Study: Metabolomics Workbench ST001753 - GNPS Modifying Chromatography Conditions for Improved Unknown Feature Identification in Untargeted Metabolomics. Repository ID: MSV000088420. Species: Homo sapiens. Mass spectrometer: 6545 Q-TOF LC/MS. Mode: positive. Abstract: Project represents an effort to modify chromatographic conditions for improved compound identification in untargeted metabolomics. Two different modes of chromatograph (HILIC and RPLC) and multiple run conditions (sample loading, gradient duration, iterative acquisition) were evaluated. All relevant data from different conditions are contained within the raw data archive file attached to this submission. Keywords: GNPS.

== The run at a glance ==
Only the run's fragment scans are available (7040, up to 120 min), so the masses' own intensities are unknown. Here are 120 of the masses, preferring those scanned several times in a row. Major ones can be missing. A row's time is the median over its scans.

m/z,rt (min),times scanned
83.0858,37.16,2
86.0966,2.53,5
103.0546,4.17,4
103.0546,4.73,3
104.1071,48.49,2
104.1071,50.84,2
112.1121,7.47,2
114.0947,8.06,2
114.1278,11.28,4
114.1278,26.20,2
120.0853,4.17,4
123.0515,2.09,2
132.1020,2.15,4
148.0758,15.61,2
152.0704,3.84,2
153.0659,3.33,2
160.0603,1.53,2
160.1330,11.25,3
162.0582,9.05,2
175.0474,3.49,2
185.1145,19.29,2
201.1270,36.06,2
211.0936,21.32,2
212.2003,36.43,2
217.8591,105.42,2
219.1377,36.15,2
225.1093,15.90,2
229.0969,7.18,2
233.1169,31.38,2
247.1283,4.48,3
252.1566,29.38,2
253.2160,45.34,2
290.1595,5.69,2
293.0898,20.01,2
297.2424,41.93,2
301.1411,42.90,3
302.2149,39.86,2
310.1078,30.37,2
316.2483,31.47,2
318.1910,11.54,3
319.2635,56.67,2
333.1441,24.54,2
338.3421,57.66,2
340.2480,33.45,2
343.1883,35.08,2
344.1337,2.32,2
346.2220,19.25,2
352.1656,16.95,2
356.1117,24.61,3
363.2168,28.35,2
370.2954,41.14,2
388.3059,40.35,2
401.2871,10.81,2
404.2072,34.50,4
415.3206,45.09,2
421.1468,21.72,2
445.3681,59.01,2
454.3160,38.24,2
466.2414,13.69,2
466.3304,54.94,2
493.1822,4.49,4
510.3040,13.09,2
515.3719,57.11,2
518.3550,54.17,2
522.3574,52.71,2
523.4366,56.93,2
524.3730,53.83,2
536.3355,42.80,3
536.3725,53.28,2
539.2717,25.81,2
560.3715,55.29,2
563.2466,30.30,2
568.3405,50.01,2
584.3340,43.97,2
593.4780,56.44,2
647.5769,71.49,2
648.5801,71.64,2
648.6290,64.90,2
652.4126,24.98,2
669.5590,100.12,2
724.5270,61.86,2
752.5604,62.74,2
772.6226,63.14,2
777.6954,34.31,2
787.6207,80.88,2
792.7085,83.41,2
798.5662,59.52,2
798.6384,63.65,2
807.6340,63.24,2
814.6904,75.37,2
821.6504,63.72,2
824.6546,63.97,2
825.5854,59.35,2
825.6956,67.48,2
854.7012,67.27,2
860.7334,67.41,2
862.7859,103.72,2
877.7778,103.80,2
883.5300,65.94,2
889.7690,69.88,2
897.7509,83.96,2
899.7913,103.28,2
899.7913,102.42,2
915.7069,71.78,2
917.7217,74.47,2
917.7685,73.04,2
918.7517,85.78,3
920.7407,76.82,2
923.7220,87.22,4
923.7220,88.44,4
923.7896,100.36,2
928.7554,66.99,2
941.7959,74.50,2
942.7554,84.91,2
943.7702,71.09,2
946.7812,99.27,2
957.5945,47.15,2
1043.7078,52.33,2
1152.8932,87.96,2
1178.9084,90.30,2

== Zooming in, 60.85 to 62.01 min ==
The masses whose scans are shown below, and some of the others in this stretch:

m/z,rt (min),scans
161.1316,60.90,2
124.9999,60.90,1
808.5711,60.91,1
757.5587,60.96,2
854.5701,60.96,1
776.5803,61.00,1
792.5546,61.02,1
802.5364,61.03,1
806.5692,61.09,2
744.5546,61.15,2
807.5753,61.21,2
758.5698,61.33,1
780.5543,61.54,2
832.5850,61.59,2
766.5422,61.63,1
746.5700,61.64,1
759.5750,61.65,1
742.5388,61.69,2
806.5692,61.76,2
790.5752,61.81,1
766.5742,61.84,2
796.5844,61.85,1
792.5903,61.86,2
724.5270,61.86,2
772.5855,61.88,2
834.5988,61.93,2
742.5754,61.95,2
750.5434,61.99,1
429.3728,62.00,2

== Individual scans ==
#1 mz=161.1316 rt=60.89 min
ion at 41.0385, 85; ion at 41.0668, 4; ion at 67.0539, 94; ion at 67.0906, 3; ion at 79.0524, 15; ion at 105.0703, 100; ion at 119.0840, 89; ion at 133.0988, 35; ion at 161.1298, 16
Composition C12H17+; not identified further. Possibly formed in the source.
Peaks:
- m/z 41.0385 C3H5+
- m/z 67.0539 C5H7+ (C7H10 lost)
- m/z 105.0703 C8H9+ (C4H8 lost)

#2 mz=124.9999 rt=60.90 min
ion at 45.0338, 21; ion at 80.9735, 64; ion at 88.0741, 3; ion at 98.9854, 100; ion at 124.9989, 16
Tentative composition C2H6O4P+. The call may need more than this one scan.

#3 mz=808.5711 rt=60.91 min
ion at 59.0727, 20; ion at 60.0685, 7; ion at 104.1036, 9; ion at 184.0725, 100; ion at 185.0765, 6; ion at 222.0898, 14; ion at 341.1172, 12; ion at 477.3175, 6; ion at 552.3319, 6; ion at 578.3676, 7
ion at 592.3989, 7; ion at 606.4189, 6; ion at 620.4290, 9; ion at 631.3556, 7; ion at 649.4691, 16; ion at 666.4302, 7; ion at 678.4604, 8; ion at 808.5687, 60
Ion C42H83NO11P+, likely [M+H]+ of C42H82NO11P; structure open. Likely class: Glycerophospholipids.
Peaks:
- m/z 184.0725 C5H15NO4P+
- m/z 222.0898 C15H12NO+
- m/z 578.3676 C25H57NO11P+
- m/z 620.4290 C32H63NO8P+
- m/z 666.4302 C33H65NO10P+
- m/z 808.5687 precursor
Ranked candidates:
- 0.40 CCCCCCCCCCCCCCCC(=O)OCC(COP(=O)([O-])OCC[N+](C)(C)C)OC(=O)CCCCCCCC1OOC(CCCCCCCC)O1 as [M+H]+
- 0.06 CCCCCCCCCCCCCCCC(=O)OCC(COP(=O)(O)OCC[N+](C)(C)C)OC(=O)CCCCCCCC1OOOC1CCCCCCCC as [M]+
- 0.54 none of these

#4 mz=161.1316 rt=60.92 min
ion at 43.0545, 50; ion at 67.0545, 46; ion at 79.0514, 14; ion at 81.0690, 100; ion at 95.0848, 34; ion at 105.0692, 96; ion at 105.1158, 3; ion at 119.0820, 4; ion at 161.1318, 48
Tentative composition C12H17+. The call may need more than this one scan.
Peaks:
- m/z 43.0545 C3H7+
- m/z 67.0545 C5H7+ (C7H10 lost)
- m/z 81.0690 C6H9+ (C6H8 lost)
- m/z 95.0848 C7H11+ (C5H6 lost)
- m/z 105.0692 C8H9+ (C4H8 lost)
- m/z 161.1318 precursor

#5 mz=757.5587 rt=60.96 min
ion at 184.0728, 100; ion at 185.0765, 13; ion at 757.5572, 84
Likely the lipid PC 34:3 (C42H78NO8P, [M+H]+). The selected precursor is its M+1 isotope peak.

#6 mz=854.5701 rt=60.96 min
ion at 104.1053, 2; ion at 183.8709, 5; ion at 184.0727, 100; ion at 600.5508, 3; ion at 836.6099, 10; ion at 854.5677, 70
Fragments are those of a phosphatidylcholine. Mass fits PC 42:10, C50H80NO8P, as [M+H]+.
Peaks:
- m/z 184.0727 C5H15NO4P+
- m/z 854.5677 precursor

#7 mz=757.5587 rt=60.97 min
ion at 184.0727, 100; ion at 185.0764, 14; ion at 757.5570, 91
Tentatively the lipid PC 34:3 (C42H78NO8P, [M+H]+). The selected precursor is its M+1 isotope peak.

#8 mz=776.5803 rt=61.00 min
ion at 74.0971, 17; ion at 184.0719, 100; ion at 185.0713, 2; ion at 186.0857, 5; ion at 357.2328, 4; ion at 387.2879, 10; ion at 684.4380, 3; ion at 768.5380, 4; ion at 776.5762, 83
Tentative composition C42H83NO9P+. Likely class: Glycerophospholipids.
Peaks:
- m/z 74.0971 C4H12N+
- m/z 387.2879 C25H39O3+
- m/z 776.5762 precursor

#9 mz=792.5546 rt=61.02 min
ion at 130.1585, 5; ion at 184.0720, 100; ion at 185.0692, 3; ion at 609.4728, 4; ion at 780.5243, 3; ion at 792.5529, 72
Tentative composition C45H79NO8P+. Likely class: Glycerophospholipids.
Peaks:
- m/z 130.1585 C8H20N+
- m/z 184.0720 C5H15NO4P+
- m/z 792.5529 precursor

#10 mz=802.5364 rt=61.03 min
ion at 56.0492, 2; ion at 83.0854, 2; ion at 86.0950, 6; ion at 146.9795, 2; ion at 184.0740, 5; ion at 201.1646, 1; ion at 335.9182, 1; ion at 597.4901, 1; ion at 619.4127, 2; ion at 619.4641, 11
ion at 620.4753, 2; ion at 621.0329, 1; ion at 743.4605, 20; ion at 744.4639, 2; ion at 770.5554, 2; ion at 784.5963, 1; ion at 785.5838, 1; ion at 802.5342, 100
Ion C44H78NNaO8P+, likely [M+Na]+ of C44H78NO8P; structure open. Likely class: Glycerophospholipids.
Peaks:
- m/z 56.0492 C3H6N+
- m/z 83.0854 C6H11+
- m/z 619.4127 C36H60O6P+
- m/z 620.4753 C35H68NNaO4P+
- m/z 743.4605 C41H69NaO8P+ (C3H9N lost)
- m/z 802.5342 precursor

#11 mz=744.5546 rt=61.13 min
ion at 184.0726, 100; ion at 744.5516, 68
Ion C41H79NO8P+, likely [M+H]+ of C41H78NO8P; structure open. Likely class: Glycerophospholipids. A better scan would help confirm this.
Peaks:
- m/z 184.0726 C5H15NO4P+
- m/z 744.5516 precursor

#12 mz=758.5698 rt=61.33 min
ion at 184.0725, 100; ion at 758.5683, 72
Tentative composition C42H81NO8P+. Likely class: Glycerophospholipids.
Peaks:
- m/z 184.0725 C5H15NO4P+
- m/z 758.5683 precursor

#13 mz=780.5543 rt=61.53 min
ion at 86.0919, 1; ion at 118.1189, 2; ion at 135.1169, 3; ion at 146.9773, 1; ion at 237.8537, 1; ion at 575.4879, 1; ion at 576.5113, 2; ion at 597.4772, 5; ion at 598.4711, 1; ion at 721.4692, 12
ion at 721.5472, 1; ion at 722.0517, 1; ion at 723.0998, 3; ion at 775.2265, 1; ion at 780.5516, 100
Tentative composition C44H79NO8P+.

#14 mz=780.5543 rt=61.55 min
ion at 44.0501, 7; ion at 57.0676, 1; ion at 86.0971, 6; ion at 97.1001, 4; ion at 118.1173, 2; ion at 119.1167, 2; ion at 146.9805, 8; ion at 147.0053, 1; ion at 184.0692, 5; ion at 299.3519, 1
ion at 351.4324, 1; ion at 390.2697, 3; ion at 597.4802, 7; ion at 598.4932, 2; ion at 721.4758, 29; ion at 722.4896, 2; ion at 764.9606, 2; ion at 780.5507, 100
Tentatively the lipid PC 36:5 (C44H79NO8P, [M]+).
Peaks:
- m/z 44.0501 C2H6N+
- m/z 86.0971 C5H12N+
- m/z 97.1001 C7H13+
- m/z 598.4932 C35H69NO4P+
- m/z 721.4758 C41H70O8P+ (C3H9N lost)
- m/z 780.5507 precursor

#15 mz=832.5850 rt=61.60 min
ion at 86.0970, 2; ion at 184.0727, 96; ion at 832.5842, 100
Ion C48H83NO8P+, likely [M+H]+ of C48H82NO8P; structure open. Likely class: Glycerophospholipids.
Peaks:
- m/z 184.0727 C5H15NO4P+
- m/z 832.5842 precursor

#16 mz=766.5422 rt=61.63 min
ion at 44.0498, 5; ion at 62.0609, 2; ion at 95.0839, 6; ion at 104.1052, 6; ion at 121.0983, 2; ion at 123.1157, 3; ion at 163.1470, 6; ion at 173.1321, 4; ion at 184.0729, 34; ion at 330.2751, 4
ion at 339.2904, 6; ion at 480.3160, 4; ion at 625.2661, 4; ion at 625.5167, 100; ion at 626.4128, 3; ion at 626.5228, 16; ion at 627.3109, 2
Composition C43H77NO8P+; not identified further. Likely class: Glycerophospholipids.
Peaks:
- m/z 44.0498 C2H6N+
- m/z 163.1470 C12H19+
- m/z 184.0729 C5H15NO4P+
- m/z 625.5167 C41H69O4+

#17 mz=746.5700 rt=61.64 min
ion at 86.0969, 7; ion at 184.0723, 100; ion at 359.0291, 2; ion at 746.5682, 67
Ion C41H81NO8P+, likely [M+H]+ of C41H80NO8P; structure open. Likely class: Glycerophospholipids.
Peaks:
- m/z 86.0969 C5H12N+
- m/z 184.0723 C5H15NO4P+
- m/z 746.5682 precursor

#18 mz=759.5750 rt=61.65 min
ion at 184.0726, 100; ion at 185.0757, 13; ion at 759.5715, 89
Likely the lipid PC 34:2 (C42H80NO8P, [M+H]+). The selected precursor is its M+1 isotope peak.

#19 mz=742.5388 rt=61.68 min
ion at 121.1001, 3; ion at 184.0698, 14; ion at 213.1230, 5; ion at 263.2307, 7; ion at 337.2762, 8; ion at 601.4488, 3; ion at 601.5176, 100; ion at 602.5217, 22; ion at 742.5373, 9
Composition C41H77NO8P+; not identified further. Likely class: Glycerophospholipids. A better scan would help confirm this.
Peaks:
- m/z 601.5176 C39H69O4+
- m/z 742.5373 precursor

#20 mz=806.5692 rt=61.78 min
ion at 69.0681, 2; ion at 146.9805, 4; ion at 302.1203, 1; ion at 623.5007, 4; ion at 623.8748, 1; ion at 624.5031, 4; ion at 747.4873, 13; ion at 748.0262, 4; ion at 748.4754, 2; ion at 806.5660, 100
Tentative composition C46H81NO8P+.

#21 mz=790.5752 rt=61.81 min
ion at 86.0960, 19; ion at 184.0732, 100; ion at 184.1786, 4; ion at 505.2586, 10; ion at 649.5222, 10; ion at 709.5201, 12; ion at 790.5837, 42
Level 3: PC O-38:7 | C46H80NO7P | [M+H]+.
Peaks:
- m/z 86.0960 C5H12N+
- m/z 184.0732 C5H15NO4P+
- m/z 505.2586 C27H40NO6P+•
- m/z 709.5201 C44H72NO4P+•

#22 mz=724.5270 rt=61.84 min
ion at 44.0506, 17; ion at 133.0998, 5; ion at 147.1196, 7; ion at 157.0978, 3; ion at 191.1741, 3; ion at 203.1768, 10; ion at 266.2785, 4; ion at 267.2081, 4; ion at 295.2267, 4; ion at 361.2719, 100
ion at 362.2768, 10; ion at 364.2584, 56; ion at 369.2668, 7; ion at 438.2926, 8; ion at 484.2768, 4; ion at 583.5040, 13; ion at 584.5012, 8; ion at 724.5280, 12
Composition C41H75NO7P+; not identified further. Likely class: Glycerophospholipids. A better scan would help confirm this.
Peaks:
- m/z 267.2081 C13H32O3P+
- m/z 361.2719 C23H37O3+
- m/z 364.2584 C22H36O4+•
- m/z 584.5012 C38H66NO3+
- m/z 724.5280 precursor

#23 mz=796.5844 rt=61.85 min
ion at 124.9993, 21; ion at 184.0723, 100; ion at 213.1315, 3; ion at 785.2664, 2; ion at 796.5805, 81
Tentative composition C45H83NO8P+.
Peaks:
- m/z 124.9993 C2H6O4P+
- m/z 184.0723 C5H15NO4P+
- m/z 796.5805 precursor

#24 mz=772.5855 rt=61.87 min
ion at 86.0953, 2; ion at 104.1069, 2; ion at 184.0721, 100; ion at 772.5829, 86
Composition C43H83NO8P+; not identified further. Likely class: Glycerophospholipids.
Peaks:
- m/z 184.0721 C5H15NO4P+
- m/z 772.5829 precursor

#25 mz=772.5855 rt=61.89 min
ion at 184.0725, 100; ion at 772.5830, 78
Ion C43H83NO8P+, likely [M+H]+ of C43H82NO8P; structure open. Likely class: Glycerophospholipids.
Peaks:
- m/z 184.0725 C5H15NO4P+
- m/z 772.5830 precursor

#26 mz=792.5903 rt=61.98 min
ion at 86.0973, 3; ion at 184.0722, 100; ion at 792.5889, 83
Likely the lipid PC O-38:6 (C46H82NO7P, [M+H]+).
Peaks:
- m/z 184.0722 C5H15NO4P+
- m/z 792.5889 precursor

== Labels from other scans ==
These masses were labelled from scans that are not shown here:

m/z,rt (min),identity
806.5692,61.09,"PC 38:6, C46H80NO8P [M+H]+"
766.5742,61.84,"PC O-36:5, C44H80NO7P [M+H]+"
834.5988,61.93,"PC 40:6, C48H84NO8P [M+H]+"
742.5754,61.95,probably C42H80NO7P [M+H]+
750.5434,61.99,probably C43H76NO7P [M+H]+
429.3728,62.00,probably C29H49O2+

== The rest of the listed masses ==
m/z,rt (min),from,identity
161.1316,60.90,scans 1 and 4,probably C12H17+
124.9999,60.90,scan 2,tentatively C2H6O4P+
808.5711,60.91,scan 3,probably C42H82NO11P [M+H]+
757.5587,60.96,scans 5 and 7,perhaps an isotope peak of C42H79NO8P+
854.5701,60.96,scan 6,"PC 42:10, C50H80NO8P [M+H]+"
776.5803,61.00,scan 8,tentatively C42H83NO9P+
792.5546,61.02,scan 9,tentatively C45H79NO8P+
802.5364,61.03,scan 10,probably C44H78NO8P [M+Na]+
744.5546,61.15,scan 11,probably C41H78NO8P [M+H]+
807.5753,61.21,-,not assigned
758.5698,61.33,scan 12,tentatively C42H81NO8P+
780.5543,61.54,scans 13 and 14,"tentatively PC 36:5, C44H79NO8P [M]+"
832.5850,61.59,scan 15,probably C48H82NO8P [M+H]+
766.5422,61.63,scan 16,C43H77NO8P+
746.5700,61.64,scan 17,probably C41H80NO8P [M+H]+
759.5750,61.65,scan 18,perhaps an isotope peak of C42H81NO8P+
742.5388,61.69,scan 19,probably C41H77NO8P+
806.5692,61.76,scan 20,tentatively C46H81NO8P+
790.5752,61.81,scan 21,"PC O-38:7, C46H80NO7P [M+H]+"
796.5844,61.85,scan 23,tentatively C45H83NO8P+
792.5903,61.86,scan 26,"likely PC O-38:6, C46H82NO7P [M+H]+"
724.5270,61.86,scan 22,probably C41H75NO7P+
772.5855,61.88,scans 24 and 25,probably C43H82NO8P [M+H]+